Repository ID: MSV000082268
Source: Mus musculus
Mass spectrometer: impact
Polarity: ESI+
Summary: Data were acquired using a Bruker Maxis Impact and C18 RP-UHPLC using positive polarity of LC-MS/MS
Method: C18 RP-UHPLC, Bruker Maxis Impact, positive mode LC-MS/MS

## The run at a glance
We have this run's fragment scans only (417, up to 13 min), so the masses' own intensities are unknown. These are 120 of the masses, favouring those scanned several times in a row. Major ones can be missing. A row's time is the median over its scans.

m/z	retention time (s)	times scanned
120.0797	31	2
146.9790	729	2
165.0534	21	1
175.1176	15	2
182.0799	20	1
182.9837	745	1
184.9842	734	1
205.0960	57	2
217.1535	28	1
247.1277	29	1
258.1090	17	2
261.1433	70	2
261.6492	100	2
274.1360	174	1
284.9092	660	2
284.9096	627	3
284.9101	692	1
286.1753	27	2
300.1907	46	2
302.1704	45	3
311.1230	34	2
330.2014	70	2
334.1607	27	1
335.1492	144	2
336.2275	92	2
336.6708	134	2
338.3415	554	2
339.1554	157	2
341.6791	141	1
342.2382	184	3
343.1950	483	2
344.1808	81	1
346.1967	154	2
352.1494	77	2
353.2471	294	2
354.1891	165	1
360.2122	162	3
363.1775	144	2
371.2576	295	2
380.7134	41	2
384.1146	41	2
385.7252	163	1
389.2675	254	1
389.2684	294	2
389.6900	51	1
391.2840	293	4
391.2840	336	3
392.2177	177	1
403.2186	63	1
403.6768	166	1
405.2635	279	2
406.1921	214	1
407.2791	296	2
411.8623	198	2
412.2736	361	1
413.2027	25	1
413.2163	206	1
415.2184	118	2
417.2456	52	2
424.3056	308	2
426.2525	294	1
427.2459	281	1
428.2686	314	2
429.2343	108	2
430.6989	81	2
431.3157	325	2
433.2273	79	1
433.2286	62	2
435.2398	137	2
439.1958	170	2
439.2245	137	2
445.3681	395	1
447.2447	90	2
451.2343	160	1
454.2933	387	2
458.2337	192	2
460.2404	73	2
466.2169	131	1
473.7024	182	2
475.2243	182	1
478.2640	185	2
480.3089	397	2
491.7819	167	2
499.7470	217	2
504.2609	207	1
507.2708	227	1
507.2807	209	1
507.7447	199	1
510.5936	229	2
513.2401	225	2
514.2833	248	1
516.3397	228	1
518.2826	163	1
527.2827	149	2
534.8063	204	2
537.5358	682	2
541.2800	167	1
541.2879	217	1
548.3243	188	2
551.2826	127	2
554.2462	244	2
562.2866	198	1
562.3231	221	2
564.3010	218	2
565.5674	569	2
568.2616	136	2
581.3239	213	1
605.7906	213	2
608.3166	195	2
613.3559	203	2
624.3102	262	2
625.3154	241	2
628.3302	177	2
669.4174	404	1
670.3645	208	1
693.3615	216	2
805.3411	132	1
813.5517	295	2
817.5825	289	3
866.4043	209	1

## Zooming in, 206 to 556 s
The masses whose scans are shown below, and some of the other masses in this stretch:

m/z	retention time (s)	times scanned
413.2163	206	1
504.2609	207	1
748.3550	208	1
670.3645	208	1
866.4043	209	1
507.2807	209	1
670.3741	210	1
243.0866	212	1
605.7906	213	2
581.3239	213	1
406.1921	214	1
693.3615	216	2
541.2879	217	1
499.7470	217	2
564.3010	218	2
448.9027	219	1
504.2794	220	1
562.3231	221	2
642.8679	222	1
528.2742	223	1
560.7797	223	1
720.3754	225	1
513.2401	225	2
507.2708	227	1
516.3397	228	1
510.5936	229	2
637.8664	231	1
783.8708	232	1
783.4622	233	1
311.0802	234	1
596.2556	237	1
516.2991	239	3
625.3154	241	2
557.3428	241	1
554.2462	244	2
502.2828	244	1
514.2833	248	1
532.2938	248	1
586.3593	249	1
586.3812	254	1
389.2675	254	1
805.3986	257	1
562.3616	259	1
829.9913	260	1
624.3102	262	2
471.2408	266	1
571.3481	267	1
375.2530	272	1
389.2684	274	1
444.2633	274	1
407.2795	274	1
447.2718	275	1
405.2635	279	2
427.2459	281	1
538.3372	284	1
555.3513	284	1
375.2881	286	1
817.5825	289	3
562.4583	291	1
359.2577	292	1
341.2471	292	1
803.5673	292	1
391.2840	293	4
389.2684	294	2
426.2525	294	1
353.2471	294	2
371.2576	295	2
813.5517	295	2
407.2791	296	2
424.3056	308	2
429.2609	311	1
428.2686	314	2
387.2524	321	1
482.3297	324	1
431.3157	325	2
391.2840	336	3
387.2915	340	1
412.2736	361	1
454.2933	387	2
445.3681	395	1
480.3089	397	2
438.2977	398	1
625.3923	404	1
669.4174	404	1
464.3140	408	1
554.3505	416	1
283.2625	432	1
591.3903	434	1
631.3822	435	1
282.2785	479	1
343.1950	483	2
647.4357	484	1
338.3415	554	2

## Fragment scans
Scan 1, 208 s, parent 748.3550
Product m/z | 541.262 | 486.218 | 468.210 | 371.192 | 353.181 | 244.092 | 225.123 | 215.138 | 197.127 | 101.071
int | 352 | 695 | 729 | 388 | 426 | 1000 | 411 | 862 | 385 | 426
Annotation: Fragments with one fitting formula: 101.071 C4H9N2O+. Formula candidates: C40H54N5O5S2+ 0.18. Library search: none.

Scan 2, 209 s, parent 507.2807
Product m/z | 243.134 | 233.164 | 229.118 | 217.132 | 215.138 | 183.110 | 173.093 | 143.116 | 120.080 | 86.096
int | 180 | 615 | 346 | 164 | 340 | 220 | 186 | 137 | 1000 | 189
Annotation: C25H39N4O7+; most likely C25H38N4O7 as [M+H]+. No structure assigned.
Structure candidates for C25H38N4O7 [M+H]+, most likely first: CC(C)CC(NC(=O)C(N)Cc1ccccc1)C(=O)NC(CCC(=O)O)C(=O)NC(C(=O)O)C(C)C (in silico) (0.07); CCC(C)C(NC(=O)C(N)Cc1ccccc1)C(=O)NC(CCC(=O)O)C(=O)NC(C(=O)O)C(C)C (in silico) (0.04); something else (0.89)
Fragment ions: m/z 243.134 C11H19N2O4+; m/z 233.164 C14H21N2O+; m/z 229.118 C10H17N2O4+; m/z 217.132 C13H17N2O+; m/z 215.138 C10H19N2O3+; m/z 173.093 C10H11N3+•; m/z 143.116 C7H15N2O+; m/z 86.096 C5H12N+

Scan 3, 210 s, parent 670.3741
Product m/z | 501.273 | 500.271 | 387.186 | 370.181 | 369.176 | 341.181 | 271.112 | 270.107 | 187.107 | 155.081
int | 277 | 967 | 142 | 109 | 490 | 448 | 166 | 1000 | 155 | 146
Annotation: No confident formula. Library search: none.

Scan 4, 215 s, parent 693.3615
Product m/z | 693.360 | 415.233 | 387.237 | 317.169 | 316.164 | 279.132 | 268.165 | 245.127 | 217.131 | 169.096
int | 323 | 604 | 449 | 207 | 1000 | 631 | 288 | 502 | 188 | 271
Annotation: C36H49N6O8+; most likely C36H48N6O8 as [M+H]+. No structure assigned.
Structure candidates for C36H48N6O8 [M+H]+, most likely first: CC(NC(=O)C1CCCN1C(=O)C(N)Cc1ccccc1)C(=O)NC(C(=O)N1CCCC1C(=O)NC(Cc1ccc(O)cc1)C(=O)O)C(C)C (in silico) (0.19); something else (0.81)
Fragment ions: m/z 693.360 C36H49N6O8+ (precursor); m/z 316.164 C17H22N3O3+; m/z 245.127 C14H17N2O2+; m/z 217.131 C13H17N2O+; m/z 169.096 C8H13N2O2+

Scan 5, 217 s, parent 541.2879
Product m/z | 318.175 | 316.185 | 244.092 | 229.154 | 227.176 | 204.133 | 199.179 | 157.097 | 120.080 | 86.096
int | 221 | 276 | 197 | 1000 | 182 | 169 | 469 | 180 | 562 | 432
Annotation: Fragments with one fitting formula: 86.096 C5H12N+. No confident formula. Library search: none.

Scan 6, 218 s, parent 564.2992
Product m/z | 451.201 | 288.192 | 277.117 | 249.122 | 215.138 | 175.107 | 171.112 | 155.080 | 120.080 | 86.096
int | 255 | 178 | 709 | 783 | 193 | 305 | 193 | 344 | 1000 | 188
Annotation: C27H42N5O8+; most likely C27H41N5O8 as [M+H]+. No structure assigned. Likely class: Polypeptides.
Structure candidates for C27H41N5O8 [M+H]+, most likely first: CC(C)CC(NC(=O)C(CCC(=O)O)NC(=O)C(N)Cc1ccccc1)C(=O)NCC(=O)NC(C(=O)O)C(C)C (in silico) (0.12); something else (0.88)
Fragment ions: m/z 451.201 C20H29N5O7+•; m/z 277.117 C14H17N2O4+; m/z 249.122 C13H17N2O3+; m/z 215.138 C10H19N2O3+; m/z 175.107 C7H15N2O3+; m/z 171.112 C8H15N2O2+; m/z 155.080 C7H11N2O2+; m/z 86.096 C5H12N+

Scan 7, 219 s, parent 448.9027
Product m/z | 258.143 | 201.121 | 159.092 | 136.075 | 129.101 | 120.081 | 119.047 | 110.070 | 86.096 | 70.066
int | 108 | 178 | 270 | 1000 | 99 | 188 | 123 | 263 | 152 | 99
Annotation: Fragments with one fitting formula: 110.070 C5H8N3+, 86.096 C5H12N+. No confident formula. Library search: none.

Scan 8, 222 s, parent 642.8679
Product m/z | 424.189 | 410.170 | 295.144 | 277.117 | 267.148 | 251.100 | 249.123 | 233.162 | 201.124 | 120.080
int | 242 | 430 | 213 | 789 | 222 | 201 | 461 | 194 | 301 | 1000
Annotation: No confident formula. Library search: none.

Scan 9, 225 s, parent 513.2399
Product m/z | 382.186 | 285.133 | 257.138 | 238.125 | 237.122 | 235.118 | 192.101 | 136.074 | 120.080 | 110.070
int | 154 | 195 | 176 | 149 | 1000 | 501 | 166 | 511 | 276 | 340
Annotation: Fragments with one fitting formula: 110.070 C5H8N3+. No confident formula. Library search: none.

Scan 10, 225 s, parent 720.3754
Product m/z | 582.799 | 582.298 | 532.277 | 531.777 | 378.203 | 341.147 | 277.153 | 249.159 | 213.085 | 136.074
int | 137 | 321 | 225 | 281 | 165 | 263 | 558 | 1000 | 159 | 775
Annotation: No confident formula. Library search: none.

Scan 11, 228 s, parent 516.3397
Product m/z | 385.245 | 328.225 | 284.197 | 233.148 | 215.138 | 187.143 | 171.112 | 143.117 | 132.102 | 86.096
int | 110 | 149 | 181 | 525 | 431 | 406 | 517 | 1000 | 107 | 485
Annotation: C24H46N5O7+; most likely C24H45N5O7 as [M+H]+. No structure assigned. Likely class: Carboxylic acids and derivatives.
Fragment ions: m/z 385.245 C23H33N2O3+; m/z 328.225 C21H30NO2+; m/z 233.148 C10H21N2O4+; m/z 215.138 C10H19N2O3+; m/z 187.143 C9H19N2O2+; m/z 171.112 C8H15N2O2+; m/z 143.117 C7H15N2O+; m/z 132.102 C6H14NO2+; m/z 86.096 C5H12N+

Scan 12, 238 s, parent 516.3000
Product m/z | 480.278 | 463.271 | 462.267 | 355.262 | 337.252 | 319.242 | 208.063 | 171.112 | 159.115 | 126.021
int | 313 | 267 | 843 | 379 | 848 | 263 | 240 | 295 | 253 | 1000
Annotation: C26H46NO7S+; most likely C26H45NO7S as [M+H]+. No structure assigned. Likely class: Steroids and steroid derivatives.
Fragment ions: m/z 337.252 C24H33O+; m/z 319.242 C21H35S+; m/z 208.063 C7H14NO4S+; m/z 159.115 C12H15+; m/z 126.021 C2H8NO3S+

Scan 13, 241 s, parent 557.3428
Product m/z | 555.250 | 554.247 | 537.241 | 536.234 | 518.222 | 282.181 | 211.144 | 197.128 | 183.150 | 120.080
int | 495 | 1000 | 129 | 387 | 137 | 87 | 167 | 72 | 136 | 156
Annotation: No confident formula. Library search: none.

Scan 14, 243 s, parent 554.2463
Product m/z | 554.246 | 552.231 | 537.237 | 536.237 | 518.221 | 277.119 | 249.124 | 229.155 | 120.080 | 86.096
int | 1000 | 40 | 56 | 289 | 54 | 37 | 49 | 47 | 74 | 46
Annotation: Formula C28H30F3N7O2 ([M+H]+), rings plus double bonds: 16. No structure assigned.
Fragment ions: m/z 554.246 C28H31F3N7O2+ (precursor); m/z 536.237 C28H29F3N7O+ (H2O lost); m/z 518.221 C28H28F2N6O2+•; m/z 249.124 C11H14FN6+; m/z 229.155 C9H18FN6+; m/z 86.096 C5H12N+

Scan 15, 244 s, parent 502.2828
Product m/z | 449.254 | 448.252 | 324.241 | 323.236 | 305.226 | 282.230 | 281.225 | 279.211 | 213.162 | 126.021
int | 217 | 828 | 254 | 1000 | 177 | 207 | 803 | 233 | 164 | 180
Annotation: C25H43NO7S, [M+H]+, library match (level 2). SMILES CC(CC(=O)NCCS(=O)(=O)O)C1CCC2C3C(O)CC4CC(O)CCC4(C)C3CC(O)C12C.
Fragment ions: m/z 323.236 C23H31O+; m/z 279.211 C18H31S+; m/z 213.162 C16H21+; m/z 126.021 C2H8NO3S+

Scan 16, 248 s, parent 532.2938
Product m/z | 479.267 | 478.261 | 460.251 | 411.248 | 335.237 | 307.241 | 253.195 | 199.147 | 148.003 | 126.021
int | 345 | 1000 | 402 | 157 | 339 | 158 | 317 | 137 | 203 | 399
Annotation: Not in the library, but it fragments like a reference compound (CC(CCC(O)C(C)C(=O)NCCS(=O)(=O)O)C1CCC2C3C(O)CC4CC(O)CCC4(C)C3CC(O)C12C) offset by -42.0470 = -C3H6. (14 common, 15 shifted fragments) So [M+H]+ of C26H45NO8S. The formula is firmer than the structure.
Fragment ions: m/z 478.261 C26H40NO5S+ (3 H2O lost); m/z 460.251 C26H38NO4S+; m/z 335.237 C21H35OS+; m/z 307.241 C23H31+; m/z 199.147 C15H19+; m/z 126.021 C2H8NO3S+

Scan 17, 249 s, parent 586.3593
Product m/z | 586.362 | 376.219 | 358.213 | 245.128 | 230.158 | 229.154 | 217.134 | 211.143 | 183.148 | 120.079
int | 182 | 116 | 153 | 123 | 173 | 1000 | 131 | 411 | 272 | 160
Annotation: C31H48N5O6+; most likely C31H47N5O6 as [M+H]+. No structure assigned. Likely class: Polypeptides.
Fragment ions: m/z 586.362 C31H48N5O6+ (precursor); m/z 376.219 C20H30N3O4+; m/z 358.213 C22H30O4+•; m/z 229.154 C11H21N2O3+; m/z 211.143 C11H19N2O2+; m/z 183.148 C10H19N2O+

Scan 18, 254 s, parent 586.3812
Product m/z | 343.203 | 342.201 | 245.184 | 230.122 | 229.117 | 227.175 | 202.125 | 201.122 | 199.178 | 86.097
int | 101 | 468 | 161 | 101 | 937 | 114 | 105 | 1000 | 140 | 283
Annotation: C28H52N5O8+; most likely C28H51N5O8 as [M+H]+. No structure assigned.
Fragment ions: m/z 245.184 C12H25N2O3+; m/z 229.117 C10H17N2O4+; m/z 227.175 C12H23N2O2+; m/z 201.122 C9H17N2O3+; m/z 199.178 C11H23N2O+; m/z 86.097 C5H12N+

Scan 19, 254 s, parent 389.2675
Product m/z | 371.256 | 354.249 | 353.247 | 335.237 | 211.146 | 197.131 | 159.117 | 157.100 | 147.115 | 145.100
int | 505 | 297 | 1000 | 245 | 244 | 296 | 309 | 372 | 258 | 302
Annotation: Ion formula C24H37O4+; adduct and structure open. Likely class: Steroids and steroid derivatives.
Fragment ions: m/z 371.256 C24H35O3+ (H2O lost); m/z 353.247 C24H33O2+ (2 H2O lost); m/z 211.146 C16H19+; m/z 197.131 C15H17+; m/z 159.117 C12H15+; m/z 157.100 C12H13+; m/z 147.115 C11H15+; m/z 145.100 C11H13+

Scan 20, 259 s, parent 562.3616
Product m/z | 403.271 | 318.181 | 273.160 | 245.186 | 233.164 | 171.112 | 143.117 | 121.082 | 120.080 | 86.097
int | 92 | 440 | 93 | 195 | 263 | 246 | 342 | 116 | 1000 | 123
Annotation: C29H48N5O6+; most likely C29H47N5O6 as [M+H]+. No structure assigned.
Fragment ions: m/z 403.271 C27H35N2O+; m/z 318.181 C19H26O4+•; m/z 245.186 C12H25N2O3+; m/z 233.164 C14H21N2O+; m/z 171.112 C8H15N2O2+; m/z 143.117 C7H15N2O+

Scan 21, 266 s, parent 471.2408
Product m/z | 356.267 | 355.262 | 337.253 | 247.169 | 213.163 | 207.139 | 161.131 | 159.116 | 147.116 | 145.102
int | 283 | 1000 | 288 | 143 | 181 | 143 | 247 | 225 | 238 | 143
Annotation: Tentative composition C24H39O7S+. Likely class: Steroids and steroid derivatives.
Fragment ions: m/z 337.253 C21H37OS+; m/z 213.163 C16H21+; m/z 207.139 C10H23O2S+; m/z 161.131 C12H17+; m/z 159.116 C12H15+; m/z 147.116 C11H15+

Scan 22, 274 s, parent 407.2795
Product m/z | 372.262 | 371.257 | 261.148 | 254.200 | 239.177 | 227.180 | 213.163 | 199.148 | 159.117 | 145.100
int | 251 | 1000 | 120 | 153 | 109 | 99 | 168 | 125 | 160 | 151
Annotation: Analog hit: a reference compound | CC(CC(=O)O)C1CCC2C3C(O)CC4CC(O)CCC4(C)C3CC(O)C12C | [M+H-H2O]+ | delta +30.0106 | +CH2O. 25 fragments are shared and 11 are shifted. That gives C24H39O5+. Treat the relationship as a lead only.
Fragment ions: m/z 371.257 C24H35O3+ (2 H2O lost); m/z 261.148 C16H21O3+; m/z 254.200 C19H26+•; m/z 213.163 C16H21+; m/z 199.148 C15H19+; m/z 145.100 C11H13+

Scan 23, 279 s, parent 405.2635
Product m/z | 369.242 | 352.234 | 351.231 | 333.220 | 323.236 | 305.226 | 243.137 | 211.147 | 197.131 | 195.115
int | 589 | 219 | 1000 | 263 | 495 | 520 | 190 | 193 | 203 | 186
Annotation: Level 2: 3a-7,12-diketo-cholanic-acid | C24H36O5 | [M+H]+ | C(=O)(O)CCC(C)C1CCC2C3C(=O)CC4CC(O)CCC4(C)C3CC(=O)C12C. (Lipids and lipid-like molecules > Steroids and steroid derivatives).
Fragment ions: m/z 369.242 C24H33O3+ (2 H2O lost); m/z 351.231 C24H31O2+ (3 H2O lost); m/z 333.220 C24H29O+; m/z 323.236 C23H31O+; m/z 243.137 C16H19O2+; m/z 211.147 C16H19+; m/z 197.131 C15H17+; m/z 195.115 C15H15+

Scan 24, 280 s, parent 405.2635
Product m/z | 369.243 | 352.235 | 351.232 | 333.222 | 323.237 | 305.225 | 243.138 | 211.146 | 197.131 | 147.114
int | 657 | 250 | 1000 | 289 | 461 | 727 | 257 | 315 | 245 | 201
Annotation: [M+H]+ of 3a-7,12-diketo-cholanic-acid (C24H36O5); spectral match. CC(CCC(=O)O)C1CCC2C3C(=O)CC4CC(O)CCC4(C)C3CC(=O)C12C.
Fragment ions: m/z 351.232 C24H31O2+ (3 H2O lost); m/z 323.237 C23H31O+; m/z 305.225 C23H29+; m/z 243.138 C16H19O2+; m/z 211.146 C16H19+; m/z 197.131 C15H17+

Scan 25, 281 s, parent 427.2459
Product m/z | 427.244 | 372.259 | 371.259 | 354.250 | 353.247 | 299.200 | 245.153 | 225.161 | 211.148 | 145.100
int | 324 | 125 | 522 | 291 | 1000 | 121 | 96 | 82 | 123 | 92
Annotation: Elutes with scan 23, and the two masses fit one molecule, C24H36O5, as [M+H]+ there and [M+Na]+ here. The ion is then C24H36NaO5+.

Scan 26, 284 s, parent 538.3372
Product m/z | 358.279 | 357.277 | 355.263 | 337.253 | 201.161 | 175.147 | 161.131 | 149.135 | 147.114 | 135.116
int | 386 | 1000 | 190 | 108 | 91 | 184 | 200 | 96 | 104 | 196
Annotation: Ion formula C29H48NO8+; adduct and structure open. Likely class: Steroids and steroid derivatives. A better scan would help confirm this.
Fragment ions: m/z 357.277 C24H37O2+; m/z 175.147 C13H19+; m/z 161.131 C12H17+; m/z 135.116 C10H15+

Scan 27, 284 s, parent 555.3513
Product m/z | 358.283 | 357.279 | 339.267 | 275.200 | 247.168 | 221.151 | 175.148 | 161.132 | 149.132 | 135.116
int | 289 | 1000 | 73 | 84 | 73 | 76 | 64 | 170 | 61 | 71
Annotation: Ion formula C30H51O9+; adduct and structure open.

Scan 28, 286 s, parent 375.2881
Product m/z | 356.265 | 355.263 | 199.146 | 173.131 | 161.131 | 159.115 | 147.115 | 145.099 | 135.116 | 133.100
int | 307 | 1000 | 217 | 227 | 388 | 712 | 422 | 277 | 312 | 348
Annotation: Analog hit: 1beta,3alpha,7alpha-Trihydroxy-5beta-cholan-24-oic Acid | CC(CCC(=O)O)C1CCC2C3C(O)CC4CC(O)CC(O)C4(C)C3CCC12C | [M+H-2H2O]+ | delta +2.0157 | +H2. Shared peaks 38, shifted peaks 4. Ion formula C24H39O3+. Likely change: two more hydrogens (a reduced form).
Fragment ions: m/z 199.146 C15H19+; m/z 173.131 C13H17+; m/z 161.131 C12H17+; m/z 159.115 C12H15+; m/z 147.115 C11H15+; m/z 145.099 C11H13+; m/z 135.116 C10H15+; m/z 133.100 C10H13+

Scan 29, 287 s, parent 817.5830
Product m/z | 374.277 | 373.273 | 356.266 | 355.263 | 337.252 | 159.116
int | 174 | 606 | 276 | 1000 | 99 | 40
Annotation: Ion formula C48H81O10+; adduct and structure open. Likely class: Steroids and steroid derivatives.
Fragment ions: m/z 373.273 C24H37O3+; m/z 355.263 C24H35O2+; m/z 337.252 C24H33O+; m/z 159.116 C12H15+

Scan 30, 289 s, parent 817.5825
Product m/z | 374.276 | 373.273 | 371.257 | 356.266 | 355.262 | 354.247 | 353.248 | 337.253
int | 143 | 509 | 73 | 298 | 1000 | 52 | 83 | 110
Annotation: Ion formula C48H81O10+; adduct and structure open.
Fragment ions: m/z 373.273 C24H37O3+; m/z 371.257 C24H35O3+; m/z 355.262 C24H35O2+

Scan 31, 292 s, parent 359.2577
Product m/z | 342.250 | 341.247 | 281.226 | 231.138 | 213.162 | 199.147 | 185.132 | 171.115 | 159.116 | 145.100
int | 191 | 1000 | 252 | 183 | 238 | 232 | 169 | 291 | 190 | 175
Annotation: Ion formula C23H35O3+; adduct and structure open.
Fragment ions: m/z 341.247 C23H33O2+ (H2O lost); m/z 281.226 C21H29+ (C2H6O3 lost); m/z 231.138 C15H19O2+; m/z 213.162 C16H21+; m/z 199.147 C15H19+; m/z 185.132 C14H17+; m/z 171.115 C13H15+; m/z 159.116 C12H15+; m/z 145.100 C11H13+

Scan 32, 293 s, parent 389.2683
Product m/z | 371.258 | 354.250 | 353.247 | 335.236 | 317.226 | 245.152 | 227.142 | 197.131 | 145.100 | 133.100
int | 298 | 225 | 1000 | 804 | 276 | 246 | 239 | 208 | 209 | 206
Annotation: Ion formula C24H37O4+; adduct and structure open. Likely class: Steroids and steroid derivatives.
Fragment ions: m/z 353.247 C24H33O2+ (2 H2O lost); m/z 335.236 C24H31O+ (3 H2O lost); m/z 317.226 C24H29+; m/z 245.152 C16H21O2+; m/z 227.142 C16H19O+; m/z 197.131 C15H17+; m/z 145.100 C11H13+; m/z 133.100 C10H13+

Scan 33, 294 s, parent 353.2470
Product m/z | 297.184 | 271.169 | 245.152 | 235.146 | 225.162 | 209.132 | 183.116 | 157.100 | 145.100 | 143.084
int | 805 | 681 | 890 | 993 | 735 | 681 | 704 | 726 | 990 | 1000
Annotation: Ion formula C24H33O2+; adduct and structure open. Likely class: Steroids and steroid derivatives. May be an in-source fragment.
Fragment ions: m/z 297.184 C20H25O2+ (C4H8 lost); m/z 271.169 C18H23O2+ (C6H10 lost); m/z 245.152 C16H21O2+; m/z 235.146 C18H19+; m/z 225.162 C17H21+; m/z 209.132 C16H17+; m/z 183.116 C14H15+; m/z 157.100 C12H13+; m/z 145.100 C11H13+; m/z 143.084 C11H11+

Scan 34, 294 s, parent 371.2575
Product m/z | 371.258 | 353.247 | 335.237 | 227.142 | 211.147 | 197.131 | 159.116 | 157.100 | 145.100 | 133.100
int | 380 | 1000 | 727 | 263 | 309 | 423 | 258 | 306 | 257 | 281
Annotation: Ion formula C24H35O3+; adduct and structure open. Likely class: Steroids and steroid derivatives. May be an in-source fragment.
Fragment ions: m/z 371.258 C24H35O3+ (precursor); m/z 353.247 C24H33O2+ (H2O lost); m/z 227.142 C16H19O+; m/z 211.147 C16H19+; m/z 197.131 C15H17+; m/z 159.116 C12H15+; m/z 157.100 C12H13+; m/z 145.100 C11H13+; m/z 133.100 C10H13+

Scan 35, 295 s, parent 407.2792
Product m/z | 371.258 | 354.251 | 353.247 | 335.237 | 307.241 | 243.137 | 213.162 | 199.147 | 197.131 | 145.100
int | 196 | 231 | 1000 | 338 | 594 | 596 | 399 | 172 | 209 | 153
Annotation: Neutral formula C24H38O5 ([M+H]+); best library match 3-alpha-7-beta-12-keto, SMILES CC(CCC(=O)O)C1CCC2C3C(O)CC4CC(O)CCC4(C)C3CC(=O)C12C.
Fragment ions: m/z 371.258 C24H35O3+ (2 H2O lost); m/z 353.247 C24H33O2+ (3 H2O lost); m/z 307.241 C23H31+; m/z 213.162 C16H21+; m/z 199.147 C15H19+; m/z 197.131 C15H17+; m/z 145.100 C11H13+

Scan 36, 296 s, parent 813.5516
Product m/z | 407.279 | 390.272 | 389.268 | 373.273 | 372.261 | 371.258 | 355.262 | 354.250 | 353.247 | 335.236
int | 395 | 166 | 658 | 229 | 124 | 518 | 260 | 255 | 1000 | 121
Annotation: Appears at about the same time as scan 35, and together they fit one molecule, C24H38O5, as [M+H]+ there and [2M+H]+ here. So this ion is probably C48H77O10+.
Fragment ions: m/z 389.268 C24H37O4+; m/z 373.273 C24H37O3+; m/z 355.262 C24H35O2+; m/z 353.247 C24H33O2+; m/z 335.236 C24H31O+

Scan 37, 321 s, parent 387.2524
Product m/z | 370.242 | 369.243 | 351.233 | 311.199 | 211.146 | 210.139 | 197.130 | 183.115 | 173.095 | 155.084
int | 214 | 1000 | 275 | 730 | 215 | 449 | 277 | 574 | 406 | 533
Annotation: Ion formula C24H35O4+; adduct and structure open. Likely class: Steroids and steroid derivatives.
Structure candidates, most likely first: 12alpha-hydroxy-3-oxochola-4,6-dien-24-oate, CC(CCC(=O)O)C1CCC2C3C=CC4=CC(=O)CCC4(C)C3CC(O)C12C as [M+H]+ (0.30); 7alpha,12alpha-dihydroxy-3-oxochol-4-en-24-oate, CC(CCC(=O)O)C1CCC2C3C(O)CC4=CC(=O)CCC4(C)C3CC(O)C12C as [M+H-H2O]+ (0.05); something else (0.65)
Fragment ions: m/z 311.199 C21H27O2+ (C3H8O2 lost); m/z 211.146 C16H19+; m/z 210.139 C16H18+•; m/z 197.130 C15H17+; m/z 183.115 C14H15+; m/z 173.095 C12H13O+; m/z 155.084 C12H11+

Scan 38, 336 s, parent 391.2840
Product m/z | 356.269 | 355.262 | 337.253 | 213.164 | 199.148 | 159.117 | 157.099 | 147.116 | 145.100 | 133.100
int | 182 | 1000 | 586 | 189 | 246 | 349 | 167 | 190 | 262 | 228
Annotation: C24H39O4+; most likely C24H40O5 as [M+H-H2O]+. No structure assigned. Likely class: Steroids and steroid derivatives.
Structure candidates, most likely first: 3alpha,12alpha-Dihydroxy-5beta-chol-8-en-24-oic Acid, CC(CCC(=O)O)C1CCC2C3=C(CC(O)C21C)C1(C)CCC(O)CC1CC3 as [M+H]+ (0.16); cholic acid, CC(CCC(=O)O)C1CCC2C3C(O)CC4CC(O)CCC4(C)C3CC(O)C12C as [M+H-H2O]+ (0.10); avicholic acid, CC(CCC(=O)O)C1C(O)CC2C3C(O)CC4CC(O)CCC4(C)C3CCC21C as [M+H-H2O]+ (0.03); something else (0.71)
Fragment ions: m/z 356.269 C24H36O2+•; m/z 355.262 C24H35O2+ (2 H2O lost); m/z 199.148 C15H19+; m/z 147.116 C11H15+; m/z 145.100 C11H13+; m/z 133.100 C10H13+

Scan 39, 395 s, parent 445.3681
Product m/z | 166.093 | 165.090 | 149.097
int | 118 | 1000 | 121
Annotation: C29H49O3+; most likely C29H48O3 as [M+H]+. No structure assigned. Likely class: Prenol lipids.
Structure candidates for C29H48O3 [M+H]+, most likely first: Cc1c(C)c2c(c(C)c1O)CCC(C)(CCCC(C)CCCC(C)CCCC(C)C=O)O2 (in silico) (0.09); Cc1c(C)c2c(c(C)c1O)CCC(C)(CCCC(C)CCCC(C)CCCC1(C)CO1)O2 (in silico) (0.04); Cc1c(C)c2c(c(C)c1O)CC(=O)C(C)(CCCC(C)CCCC(C)CCCC(C)C)O2 (0.03); something else (0.84)
Fragment ions: m/z 165.090 C10H13O2+

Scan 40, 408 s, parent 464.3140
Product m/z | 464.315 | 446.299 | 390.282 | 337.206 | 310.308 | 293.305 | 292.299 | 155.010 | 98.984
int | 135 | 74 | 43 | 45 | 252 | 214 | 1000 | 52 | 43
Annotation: C23H47NO6P+; most likely C23H46NO6P as [M+H]+. No structure assigned. Likely class: Glycerophospholipids.
Structure candidates for C23H46NO6P [M+H]+, most likely first: CCCCCC=CCC=CCCCCCCCCNCCOP(=O)(O)OCC(O)CO (in silico) (0.14); something else (0.86)
Fragment ions: m/z 464.315 C23H47NO6P+ (precursor); m/z 446.299 C23H45NO5P+ (H2O lost); m/z 310.308 C20H40NO+; m/z 292.299 C20H38N+; m/z 155.010 C3H8O5P+; m/z 98.984 H4O4P+

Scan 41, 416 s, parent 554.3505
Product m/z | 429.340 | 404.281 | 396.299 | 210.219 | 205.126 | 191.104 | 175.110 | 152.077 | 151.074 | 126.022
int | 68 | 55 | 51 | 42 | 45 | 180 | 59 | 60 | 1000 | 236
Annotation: C30H52NO6S+; most likely C30H51NO6S as [M+H]+. No structure assigned. Likely class: Prenol lipids.
Structure candidates for C30H51NO6S [M+H]+, most likely first: Cc1c(O)cc2c(c1C)OC(C)(CCCC(C)CCCC(C)CCCC(C)C(=O)NCCS(=O)(=O)O)CC2 (in silico) (0.21); something else (0.79)
Fragment ions: m/z 404.281 C21H42NO4S+; m/z 175.110 C12H15O+; m/z 151.074 C9H11O2+; m/z 126.022 C2H8NO3S+

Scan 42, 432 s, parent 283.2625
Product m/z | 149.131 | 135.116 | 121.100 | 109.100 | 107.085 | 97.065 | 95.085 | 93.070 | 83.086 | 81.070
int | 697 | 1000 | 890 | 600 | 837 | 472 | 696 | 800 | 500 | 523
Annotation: Ion formula C18H35O2+; adduct and structure open. Likely class: Fatty Acyls.
Fragment ions: m/z 149.131 C11H17+; m/z 135.116 C10H15+; m/z 121.100 C9H13+; m/z 109.100 C8H13+; m/z 107.085 C8H11+; m/z 97.065 C6H9O+; m/z 95.085 C7H11+; m/z 93.070 C7H9+; m/z 83.086 C6H11+

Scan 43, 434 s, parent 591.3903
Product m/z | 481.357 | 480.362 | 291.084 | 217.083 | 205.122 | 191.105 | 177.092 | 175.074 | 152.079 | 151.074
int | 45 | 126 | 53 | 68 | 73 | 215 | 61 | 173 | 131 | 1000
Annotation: Ion formula C34H55O8+; adduct and structure open.
Fragment ions: m/z 291.084 C15H15O6+; m/z 217.083 C13H13O3+; m/z 205.122 C13H17O2+; m/z 191.105 C12H15O2+; m/z 175.074 C11H11O2+; m/z 151.074 C9H11O2+

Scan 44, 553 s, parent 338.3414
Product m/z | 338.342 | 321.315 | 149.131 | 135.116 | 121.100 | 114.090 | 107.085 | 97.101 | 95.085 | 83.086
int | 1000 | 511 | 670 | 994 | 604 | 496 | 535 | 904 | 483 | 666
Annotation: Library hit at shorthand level: FA 22:1 amide | C22H43NO | [M+H]+. Belongs to fatty acid amide.
Fragment ions: m/z 338.342 C22H44NO+ (precursor); m/z 321.315 C22H41O+ (NH3 lost); m/z 149.131 C11H17+; m/z 135.116 C10H15+; m/z 121.100 C9H13+; m/z 114.090 C6H12NO+; m/z 107.085 C8H11+; m/z 97.101 C7H13+; m/z 95.085 C7H11+; m/z 83.086 C6H11+

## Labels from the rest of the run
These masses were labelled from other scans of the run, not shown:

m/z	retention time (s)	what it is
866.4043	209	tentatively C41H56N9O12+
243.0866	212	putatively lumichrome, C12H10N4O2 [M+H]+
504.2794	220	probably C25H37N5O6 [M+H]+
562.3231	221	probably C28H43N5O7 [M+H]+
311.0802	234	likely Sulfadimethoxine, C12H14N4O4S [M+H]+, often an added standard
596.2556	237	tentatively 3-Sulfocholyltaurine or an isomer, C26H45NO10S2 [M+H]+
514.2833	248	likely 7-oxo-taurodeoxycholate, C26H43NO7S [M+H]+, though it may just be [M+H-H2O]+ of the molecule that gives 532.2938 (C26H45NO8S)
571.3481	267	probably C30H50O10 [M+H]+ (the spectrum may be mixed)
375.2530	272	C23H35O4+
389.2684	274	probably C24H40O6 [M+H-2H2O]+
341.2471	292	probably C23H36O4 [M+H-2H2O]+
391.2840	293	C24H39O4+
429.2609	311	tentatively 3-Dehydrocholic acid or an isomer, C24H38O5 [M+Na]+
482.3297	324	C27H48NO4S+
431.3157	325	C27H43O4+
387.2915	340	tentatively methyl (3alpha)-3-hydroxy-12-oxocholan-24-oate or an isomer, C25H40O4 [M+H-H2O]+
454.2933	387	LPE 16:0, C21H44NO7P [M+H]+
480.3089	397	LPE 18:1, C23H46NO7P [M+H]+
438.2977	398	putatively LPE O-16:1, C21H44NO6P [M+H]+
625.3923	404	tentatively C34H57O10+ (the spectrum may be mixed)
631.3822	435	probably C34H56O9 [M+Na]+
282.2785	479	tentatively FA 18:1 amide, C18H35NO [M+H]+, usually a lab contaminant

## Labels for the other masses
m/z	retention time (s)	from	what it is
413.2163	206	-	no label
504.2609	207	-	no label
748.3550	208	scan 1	no label
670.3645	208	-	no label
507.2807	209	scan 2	probably C25H38N4O7 [M+H]+
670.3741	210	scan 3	no label
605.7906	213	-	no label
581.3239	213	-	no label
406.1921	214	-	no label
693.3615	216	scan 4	probably C36H48N6O8 [M+H]+
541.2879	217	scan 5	no label
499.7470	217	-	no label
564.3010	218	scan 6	probably C27H41N5O8 [M+H]+
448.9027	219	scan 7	no label
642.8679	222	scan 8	no label
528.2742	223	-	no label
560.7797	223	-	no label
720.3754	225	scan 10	no label
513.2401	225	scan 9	no label
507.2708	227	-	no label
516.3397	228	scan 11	probably C24H45N5O7 [M+H]+
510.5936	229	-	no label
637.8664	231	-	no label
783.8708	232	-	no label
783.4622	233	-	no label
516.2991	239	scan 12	probably C26H45NO7S [M+H]+
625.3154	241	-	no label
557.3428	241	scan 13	no label
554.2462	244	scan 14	probably C28H30F3N7O2 [M+H]+
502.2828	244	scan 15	putatively CC(CC(=O)NCCS(=O)(=O)O)C1CCC2C3C(O)CC4CC(O)CCC4(C)C3CC(O)C12C, C25H43NO7S [M+H]+
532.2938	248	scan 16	probably C26H45NO8S [M+H]+
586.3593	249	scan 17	probably C31H47N5O6 [M+H]+
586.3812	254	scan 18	probably C28H51N5O8 [M+H]+
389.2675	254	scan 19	C24H37O4+
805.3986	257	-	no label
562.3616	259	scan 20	probably C29H47N5O6 [M+H]+
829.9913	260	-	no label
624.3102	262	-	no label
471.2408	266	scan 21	tentatively C24H39O7S+
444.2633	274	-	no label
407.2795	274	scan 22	C24H39O5+
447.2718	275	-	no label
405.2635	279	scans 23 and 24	putatively 3a-7,12-diketo-cholanic-acid, C24H36O5 [M+H]+
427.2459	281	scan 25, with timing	probably [M+Na]+ of the molecule that gives 405.2635 (putatively 3a-7,12-diketo-cholanic-acid)
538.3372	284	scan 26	probably C29H48NO8+
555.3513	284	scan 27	probably C30H51O9+
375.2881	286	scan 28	C24H39O3+
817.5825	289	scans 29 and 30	C48H81O10+
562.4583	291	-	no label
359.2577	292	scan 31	C23H35O3+
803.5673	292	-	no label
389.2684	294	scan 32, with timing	probably [M+H-H2O]+ of the molecule that gives 407.2791 (putatively 3-alpha-7-beta-12-keto)
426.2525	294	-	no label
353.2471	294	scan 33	C24H33O2+
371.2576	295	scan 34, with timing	probably [M+H-2H2O]+ of the molecule that gives 407.2791 (putatively 3-alpha-7-beta-12-keto)
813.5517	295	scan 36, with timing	probably [2M+H]+ of the molecule that gives 407.2791 (putatively 3-alpha-7-beta-12-keto)
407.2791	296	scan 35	putatively 3-alpha-7-beta-12-keto, C24H38O5 [M+H]+
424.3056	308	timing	probably [M+NH4]+ of the molecule that gives 429.2609 (tentatively 3-Dehydrocholic acid or an isomer)
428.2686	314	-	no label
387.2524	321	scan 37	C24H35O4+
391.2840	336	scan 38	probably C24H40O5 [M+H-H2O]+
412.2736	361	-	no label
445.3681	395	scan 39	probably C29H48O3 [M+H]+
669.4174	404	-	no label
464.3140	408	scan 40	probably C23H46NO6P [M+H]+
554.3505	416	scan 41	probably C30H51NO6S [M+H]+
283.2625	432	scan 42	C18H35O2+
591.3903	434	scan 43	C34H55O8+
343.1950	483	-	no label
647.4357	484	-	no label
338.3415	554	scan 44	putatively FA 22:1 amide, C22H43NO [M+H]+, usually a lab contaminant

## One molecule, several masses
- At 279 s, 2 masses probably come from one molecule, putatively 3a-7,12-diketo-cholanic-acid (C24H36O5): 405.2635 [M+H]+ and 427.2459 [M+Na]+.
- At 296 s, 4 masses probably come from one molecule, putatively 3-alpha-7-beta-12-keto (C24H38O5): 407.2791 [M+H]+, 389.2684 [M+H-H2O]+, 371.2576 [M+H-2H2O]+ and 813.5517 [2M+H]+.
- At 311 s, 2 masses probably come from one molecule, tentatively 3-Dehydrocholic acid or an isomer (C24H38O5): 429.2609 [M+Na]+ and 424.3056 [M+NH4]+.